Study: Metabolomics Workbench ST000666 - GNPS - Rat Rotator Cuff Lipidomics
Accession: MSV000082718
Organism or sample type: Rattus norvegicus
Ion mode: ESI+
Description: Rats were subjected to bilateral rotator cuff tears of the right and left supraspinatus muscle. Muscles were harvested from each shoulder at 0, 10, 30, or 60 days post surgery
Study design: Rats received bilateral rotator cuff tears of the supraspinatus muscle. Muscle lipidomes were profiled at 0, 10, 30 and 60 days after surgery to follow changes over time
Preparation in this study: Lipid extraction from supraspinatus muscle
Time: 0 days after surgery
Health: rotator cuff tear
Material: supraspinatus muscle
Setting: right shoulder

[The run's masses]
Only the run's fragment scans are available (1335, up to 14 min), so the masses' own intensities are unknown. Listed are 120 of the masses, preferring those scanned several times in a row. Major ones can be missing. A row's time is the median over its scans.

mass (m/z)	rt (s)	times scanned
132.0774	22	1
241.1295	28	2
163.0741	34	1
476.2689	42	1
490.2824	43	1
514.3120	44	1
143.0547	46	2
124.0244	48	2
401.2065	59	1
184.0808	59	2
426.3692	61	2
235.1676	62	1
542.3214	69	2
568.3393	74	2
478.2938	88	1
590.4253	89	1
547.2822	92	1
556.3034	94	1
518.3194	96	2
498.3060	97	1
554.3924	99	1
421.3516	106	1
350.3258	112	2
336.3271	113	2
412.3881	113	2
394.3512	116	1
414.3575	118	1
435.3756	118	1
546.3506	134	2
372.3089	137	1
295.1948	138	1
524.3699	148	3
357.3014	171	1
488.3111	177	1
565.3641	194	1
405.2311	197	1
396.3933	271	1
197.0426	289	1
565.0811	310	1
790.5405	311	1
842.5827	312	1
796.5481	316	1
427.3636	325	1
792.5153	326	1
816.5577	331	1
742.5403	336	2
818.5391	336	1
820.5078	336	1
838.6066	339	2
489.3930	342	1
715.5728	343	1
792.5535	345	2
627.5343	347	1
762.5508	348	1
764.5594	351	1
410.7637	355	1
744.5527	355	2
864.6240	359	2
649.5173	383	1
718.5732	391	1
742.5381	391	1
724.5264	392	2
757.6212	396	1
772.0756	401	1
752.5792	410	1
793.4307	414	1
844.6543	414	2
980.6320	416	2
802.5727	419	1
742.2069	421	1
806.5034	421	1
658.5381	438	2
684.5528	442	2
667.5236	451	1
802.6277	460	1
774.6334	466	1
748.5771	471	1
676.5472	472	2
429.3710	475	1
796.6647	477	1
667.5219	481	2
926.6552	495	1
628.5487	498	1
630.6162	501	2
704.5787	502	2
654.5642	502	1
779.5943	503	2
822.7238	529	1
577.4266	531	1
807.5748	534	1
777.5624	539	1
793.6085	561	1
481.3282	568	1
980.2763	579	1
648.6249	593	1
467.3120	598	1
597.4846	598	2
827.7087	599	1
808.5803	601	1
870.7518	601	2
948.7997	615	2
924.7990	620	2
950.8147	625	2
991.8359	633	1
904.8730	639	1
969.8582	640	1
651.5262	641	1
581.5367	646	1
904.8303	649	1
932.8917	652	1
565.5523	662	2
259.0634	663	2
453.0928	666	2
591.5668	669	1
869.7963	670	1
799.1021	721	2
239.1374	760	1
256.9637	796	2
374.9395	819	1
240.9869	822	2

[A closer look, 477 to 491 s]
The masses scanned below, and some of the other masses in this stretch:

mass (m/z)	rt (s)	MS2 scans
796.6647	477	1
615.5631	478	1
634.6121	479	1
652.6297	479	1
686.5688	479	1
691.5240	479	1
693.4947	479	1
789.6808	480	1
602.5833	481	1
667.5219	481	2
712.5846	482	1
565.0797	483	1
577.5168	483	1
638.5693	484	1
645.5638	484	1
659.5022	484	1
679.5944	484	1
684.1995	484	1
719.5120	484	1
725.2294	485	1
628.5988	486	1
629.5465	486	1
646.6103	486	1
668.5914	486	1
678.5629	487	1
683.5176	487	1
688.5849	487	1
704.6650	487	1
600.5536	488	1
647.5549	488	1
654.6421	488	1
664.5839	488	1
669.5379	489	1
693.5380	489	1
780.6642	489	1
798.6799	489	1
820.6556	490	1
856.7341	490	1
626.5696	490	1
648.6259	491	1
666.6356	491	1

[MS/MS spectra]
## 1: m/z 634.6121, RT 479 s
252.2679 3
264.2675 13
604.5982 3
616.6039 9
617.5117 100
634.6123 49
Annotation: Ion formula probably C41H80NO3+.

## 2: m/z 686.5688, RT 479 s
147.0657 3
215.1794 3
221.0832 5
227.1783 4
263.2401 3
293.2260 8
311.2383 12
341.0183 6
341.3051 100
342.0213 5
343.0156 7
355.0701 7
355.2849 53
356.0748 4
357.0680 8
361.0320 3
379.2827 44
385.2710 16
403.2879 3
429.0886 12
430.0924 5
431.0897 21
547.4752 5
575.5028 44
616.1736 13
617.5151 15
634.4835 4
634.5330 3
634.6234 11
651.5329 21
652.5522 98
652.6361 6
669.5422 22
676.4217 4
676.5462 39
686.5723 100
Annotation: The fragments point to diacylglycerol: DG 18:0_22:6, C43H72O5, [M+NH4]+. Double-bond positions are not determined.
Peak assignments: 293.2260 = C22H29+ | 311.2383 = C22H31O+ | 341.3051 = C21H41O3+ | 355.2849 = C21H39O4+ | 379.2827 = C23H39O4+ | 547.4752 = C35H63O4+ | 575.5028 = C37H67O4+ | 617.5151 = C39H69O5+ (loss of C4H7N) | 651.5329 = C43H71O4+ (loss of H2O + NH3) | 669.5422 = C43H73O5+ (loss of NH3) | 686.5723 = C43H76NO5+ (precursor)

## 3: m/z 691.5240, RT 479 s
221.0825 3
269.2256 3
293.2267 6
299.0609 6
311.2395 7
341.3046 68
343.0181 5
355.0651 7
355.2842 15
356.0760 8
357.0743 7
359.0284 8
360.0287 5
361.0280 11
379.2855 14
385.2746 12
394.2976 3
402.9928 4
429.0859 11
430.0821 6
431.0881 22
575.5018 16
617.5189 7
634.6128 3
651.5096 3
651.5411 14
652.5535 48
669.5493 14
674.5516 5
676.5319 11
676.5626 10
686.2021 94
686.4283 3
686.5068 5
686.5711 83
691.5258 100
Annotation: Appears at about the same time as scan 2, and together they fit one molecule, C43H72O5, as [M+NH4]+ there and [M+Na]+ here. The ion is then C43H72NaO5+.

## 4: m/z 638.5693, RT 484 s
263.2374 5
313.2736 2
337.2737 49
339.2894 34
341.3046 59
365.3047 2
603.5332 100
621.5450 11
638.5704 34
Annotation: DG 36:2, C39H72O5, [M+NH4]+; diacylglycerol by its class-specific fragments.
Peak assignments: 263.2374 = C18H31O+ | 337.2737 = C21H37O3+ | 339.2894 = C21H39O3+ | 341.3046 = C21H41O3+ | 603.5332 = C39H71O4+ (loss of H2O + NH3) | 621.5450 = C39H73O5+ (loss of NH3) | 638.5704 = C39H76NO5+ (precursor)

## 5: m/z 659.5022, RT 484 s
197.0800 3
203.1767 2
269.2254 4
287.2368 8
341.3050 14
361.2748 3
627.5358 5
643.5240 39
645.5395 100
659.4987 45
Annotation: Appears at about the same time as scan 4, and together they fit one molecule, C39H72O5, as [M+NH4]+ there and [M+K]+ here. So this ion is probably C39H72KO5+.

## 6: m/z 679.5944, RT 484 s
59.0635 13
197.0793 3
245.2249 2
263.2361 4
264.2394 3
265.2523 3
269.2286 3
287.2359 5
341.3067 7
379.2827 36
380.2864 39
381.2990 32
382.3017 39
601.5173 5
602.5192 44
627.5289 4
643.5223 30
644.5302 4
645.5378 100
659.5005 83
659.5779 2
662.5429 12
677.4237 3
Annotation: Ion formula probably C41H79N2O5+. This ion alone may not settle the call.

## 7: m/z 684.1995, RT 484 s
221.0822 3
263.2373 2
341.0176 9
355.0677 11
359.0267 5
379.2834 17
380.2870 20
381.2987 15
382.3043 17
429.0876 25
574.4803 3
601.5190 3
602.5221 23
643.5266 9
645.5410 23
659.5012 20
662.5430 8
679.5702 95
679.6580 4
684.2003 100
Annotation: Reads as siloxane background ion. A better scan would help confirm this. (p = 0.93)

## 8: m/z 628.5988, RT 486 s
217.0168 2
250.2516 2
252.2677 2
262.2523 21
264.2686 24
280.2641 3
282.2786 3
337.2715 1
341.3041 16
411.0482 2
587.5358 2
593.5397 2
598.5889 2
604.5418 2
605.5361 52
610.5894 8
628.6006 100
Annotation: Ion formula C42H78NO2+; adduct and structure open.

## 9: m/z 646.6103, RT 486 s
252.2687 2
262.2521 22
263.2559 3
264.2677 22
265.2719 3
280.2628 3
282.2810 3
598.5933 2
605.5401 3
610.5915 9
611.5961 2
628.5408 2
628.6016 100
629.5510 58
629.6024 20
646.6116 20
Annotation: Likely formula C42H79NO3 ([M+H]+, ion C42H80NO3+). (p = 0.94). Class: Sphingolipids.
Peak assignments: 262.2521 = C18H32N+ | 264.2677 = C18H34N+ | 610.5915 = C42H76NO+ (loss of 2 H2O) | 628.6016 = C42H78NO2+ (loss of H2O) | 646.6116 = C42H80NO3+ (precursor)

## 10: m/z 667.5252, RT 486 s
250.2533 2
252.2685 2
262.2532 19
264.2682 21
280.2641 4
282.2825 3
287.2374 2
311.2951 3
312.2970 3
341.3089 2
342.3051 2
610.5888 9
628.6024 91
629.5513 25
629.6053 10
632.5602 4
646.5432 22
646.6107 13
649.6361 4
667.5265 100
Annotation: Ion formula probably C43H71O5+. A better scan would help confirm this. Much of the strong signal is not assigned to this ion.

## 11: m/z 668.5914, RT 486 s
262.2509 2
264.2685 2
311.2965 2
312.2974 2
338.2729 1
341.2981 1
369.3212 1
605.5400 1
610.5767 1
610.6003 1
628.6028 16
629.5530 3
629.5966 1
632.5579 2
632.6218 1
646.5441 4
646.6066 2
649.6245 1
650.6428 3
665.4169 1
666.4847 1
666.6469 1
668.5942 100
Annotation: Appears at about the same time as scan 9, and together they fit one molecule, C42H79NO3, as [M+H]+ there and [M+Na]+ here. Lipid Cer 42:3;O2 (C42H79NO3, [M+Na]+); chains and positions are not fixed. This ion alone may not settle the call. (p = 0.93).
Peak assignments: 262.2509 = C16H33NNa+ | 264.2685 = C18H34N+ | 311.2965 = C20H39O2+ | 668.5942 = C42H79NNaO3+ (precursor)

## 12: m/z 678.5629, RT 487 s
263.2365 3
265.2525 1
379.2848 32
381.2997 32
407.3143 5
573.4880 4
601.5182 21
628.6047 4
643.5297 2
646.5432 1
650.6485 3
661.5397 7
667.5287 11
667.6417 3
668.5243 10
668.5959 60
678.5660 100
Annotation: Ion formula C41H76NO6+; adduct and structure open. (p = 0.99). Class: Glycerolipids.
Peak assignments: 263.2365 = C18H31O+ | 379.2848 = C23H39O4+ | 381.2997 = C23H41O4+ | 407.3143 = C25H43O4+ | 573.4880 = C37H65O4+ | 601.5182 = C39H69O4+ (loss of C2H7NO2) | 661.5397 = C41H73O6+ (loss of NH3) | 678.5660 = C41H76NO6+ (precursor)

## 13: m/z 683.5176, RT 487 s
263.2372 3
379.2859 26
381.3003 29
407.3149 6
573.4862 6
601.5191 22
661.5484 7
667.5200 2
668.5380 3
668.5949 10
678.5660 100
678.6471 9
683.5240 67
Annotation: Ion formula C41H72NaO6+; adduct and structure open. This ion alone may not settle the call.

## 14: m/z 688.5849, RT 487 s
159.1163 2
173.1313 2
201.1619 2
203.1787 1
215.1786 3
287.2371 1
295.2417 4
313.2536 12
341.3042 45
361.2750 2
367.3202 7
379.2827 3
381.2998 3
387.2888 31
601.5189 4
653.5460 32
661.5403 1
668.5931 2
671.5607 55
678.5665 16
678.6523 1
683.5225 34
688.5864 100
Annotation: Level 3: DG 18:0_22:5 | C43H74O5 | [M+NH4]+.
Peak assignments: 215.1786 = C16H23+ | 295.2417 = C22H31+ | 313.2536 = C22H33O+ | 341.3042 = C21H41O3+ | 367.3202 = C23H43O3+ | 379.2827 = C23H39O4+ | 381.2998 = C23H41O4+ | 387.2888 = C25H39O3+ | 601.5189 = C39H69O4+ (loss of C4H9NO) | 671.5607 = C43H75O5+ (loss of NH3) | 688.5864 = C43H78NO5+ (precursor)

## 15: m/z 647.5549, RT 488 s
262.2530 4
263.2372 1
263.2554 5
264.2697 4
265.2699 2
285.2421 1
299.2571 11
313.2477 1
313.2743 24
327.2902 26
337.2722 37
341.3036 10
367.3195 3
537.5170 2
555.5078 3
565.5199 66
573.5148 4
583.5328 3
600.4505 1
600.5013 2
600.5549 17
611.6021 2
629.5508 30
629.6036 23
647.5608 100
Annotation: Formula candidates: C36H75N2O7+ 0.23. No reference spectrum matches.

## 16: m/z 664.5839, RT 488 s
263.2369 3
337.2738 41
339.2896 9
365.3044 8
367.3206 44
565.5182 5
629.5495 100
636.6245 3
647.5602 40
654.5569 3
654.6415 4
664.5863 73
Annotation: Level 3: DG 18:2_20:1 | C41H74O5 | [M+NH4]+. Chain lengths come from the fragments; sn-positions and double-bond positions are open.
Peak assignments: 337.2738 = C21H37O3+ | 339.2896 = C21H39O3+ | 365.3044 = C23H41O3+ | 367.3206 = C23H43O3+ | 565.5182 = C36H69O4+ (loss of C5H9NO) | 629.5495 = C41H73O4+ (loss of H2O + NH3) | 647.5602 = C41H75O5+ (loss of NH3) | 664.5863 = C41H78NO5+ (precursor)

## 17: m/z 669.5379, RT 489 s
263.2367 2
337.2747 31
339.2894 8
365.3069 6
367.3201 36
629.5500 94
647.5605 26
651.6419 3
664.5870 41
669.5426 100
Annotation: Comes out with scan 16, and together they fit one molecule, C41H74O5, as [M+NH4]+ there and [M+Na]+ here. That would make the ion C41H74NaO5+.
Peak assignments: 337.2747 = C21H37O3+ | 365.3069 = C23H41O3+ | 669.5426 = C41H74NaO5+ (precursor)

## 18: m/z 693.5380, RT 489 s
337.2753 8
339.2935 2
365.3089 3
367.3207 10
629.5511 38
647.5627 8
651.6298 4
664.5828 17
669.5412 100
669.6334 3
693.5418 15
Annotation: Comes out with scan 14, and together they fit one molecule, C43H74O5, as [M+NH4]+ there and [M+Na]+ here. That would make the ion C43H74NaO5+.

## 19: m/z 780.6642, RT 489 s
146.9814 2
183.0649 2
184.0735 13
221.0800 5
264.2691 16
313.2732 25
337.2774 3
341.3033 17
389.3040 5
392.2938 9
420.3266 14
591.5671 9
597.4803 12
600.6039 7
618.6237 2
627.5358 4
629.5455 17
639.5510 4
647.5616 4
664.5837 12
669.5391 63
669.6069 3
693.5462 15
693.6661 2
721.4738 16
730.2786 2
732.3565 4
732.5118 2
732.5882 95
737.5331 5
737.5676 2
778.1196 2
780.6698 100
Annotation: Ion formula probably C47H90NO7+. A better scan would help confirm this.

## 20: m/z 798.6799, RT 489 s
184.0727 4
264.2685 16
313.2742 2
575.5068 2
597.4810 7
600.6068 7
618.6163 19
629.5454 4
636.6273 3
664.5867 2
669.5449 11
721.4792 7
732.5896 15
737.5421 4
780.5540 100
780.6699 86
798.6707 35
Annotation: Ion formula C47H92NO8+; adduct and structure open. A better scan would help confirm this.

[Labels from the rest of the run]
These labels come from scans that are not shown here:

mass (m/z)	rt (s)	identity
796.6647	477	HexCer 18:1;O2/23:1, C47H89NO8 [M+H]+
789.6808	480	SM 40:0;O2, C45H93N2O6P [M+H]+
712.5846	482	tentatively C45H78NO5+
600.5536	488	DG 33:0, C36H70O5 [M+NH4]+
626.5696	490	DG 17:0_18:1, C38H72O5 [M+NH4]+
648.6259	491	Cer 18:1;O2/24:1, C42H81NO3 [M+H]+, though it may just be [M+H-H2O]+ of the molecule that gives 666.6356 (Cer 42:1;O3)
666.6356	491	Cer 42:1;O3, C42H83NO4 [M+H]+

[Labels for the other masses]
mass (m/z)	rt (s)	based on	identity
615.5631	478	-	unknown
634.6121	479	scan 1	tentatively C41H80NO3+
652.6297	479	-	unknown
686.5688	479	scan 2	DG 18:0_22:6, C43H72O5 [M+NH4]+
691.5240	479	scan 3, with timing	probably [M+Na]+ of the molecule that gives 686.5688 (DG 18:0_22:6)
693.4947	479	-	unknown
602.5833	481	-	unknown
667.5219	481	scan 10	tentatively C43H71O5+ (the spectrum may be mixed)
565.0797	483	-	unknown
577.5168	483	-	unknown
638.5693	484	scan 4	DG 36:2, C39H72O5 [M+NH4]+
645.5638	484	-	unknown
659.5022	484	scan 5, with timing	probably [M+K]+ of the molecule that gives 638.5693 (DG 36:2)
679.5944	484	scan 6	tentatively C41H79N2O5+
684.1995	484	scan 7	probably a siloxane background ion
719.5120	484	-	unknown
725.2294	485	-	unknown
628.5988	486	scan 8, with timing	probably [M+H-H2O]+ of the molecule that gives 668.5914 (likely Cer 42:3;O2)
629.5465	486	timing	probably [M+H-H2O]+ of the molecule that gives 664.5839 (DG 18:2_20:1)
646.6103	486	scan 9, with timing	probably [M+H]+ of the molecule that gives 668.5914 (likely Cer 42:3;O2)
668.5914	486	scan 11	likely Cer 42:3;O2, C42H79NO3 [M+Na]+
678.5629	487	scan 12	C41H76NO6+
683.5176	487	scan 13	probably C41H72NaO6+
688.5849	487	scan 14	DG 18:0_22:5, C43H74O5 [M+NH4]+
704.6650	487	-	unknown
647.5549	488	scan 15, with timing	probably [M+H]+ of the molecule that gives 664.5839 (DG 18:2_20:1)
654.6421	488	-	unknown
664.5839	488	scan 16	DG 18:2_20:1, C41H74O5 [M+NH4]+
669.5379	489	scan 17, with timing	probably [M+Na]+ of the molecule that gives 664.5839 (DG 18:2_20:1)
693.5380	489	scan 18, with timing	probably [M+Na]+ of the molecule that gives 688.5849 (DG 18:0_22:5)
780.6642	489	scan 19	tentatively C47H90NO7+
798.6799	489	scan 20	probably C47H92NO8+
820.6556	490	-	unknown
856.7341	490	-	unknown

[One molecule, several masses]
- At 479 s, 2 masses probably come from one molecule, DG 18:0_22:6 (C43H72O5): 686.5688 [M+NH4]+ and 691.5240 [M+Na]+.
- At 484 s, 2 masses probably come from one molecule, DG 36:2 (C39H72O5): 638.5693 [M+NH4]+ and 659.5022 [M+K]+.
- At 486 s, 3 masses probably come from one molecule, likely Cer 42:3;O2 (C42H79NO3): 668.5914 [M+Na]+, 646.6103 [M+H]+ and 628.5988 [M+H-H2O]+.
- At 487 s, 2 masses probably come from one molecule, DG 18:0_22:5 (C43H74O5): 688.5849 [M+NH4]+ and 693.5380 [M+Na]+.
- At 488 s, 4 masses probably come from one molecule, DG 18:2_20:1 (C41H74O5): 664.5839 [M+NH4]+, 647.5549 [M+H]+, 669.5379 [M+Na]+ and 629.5465 [M+H-H2O]+.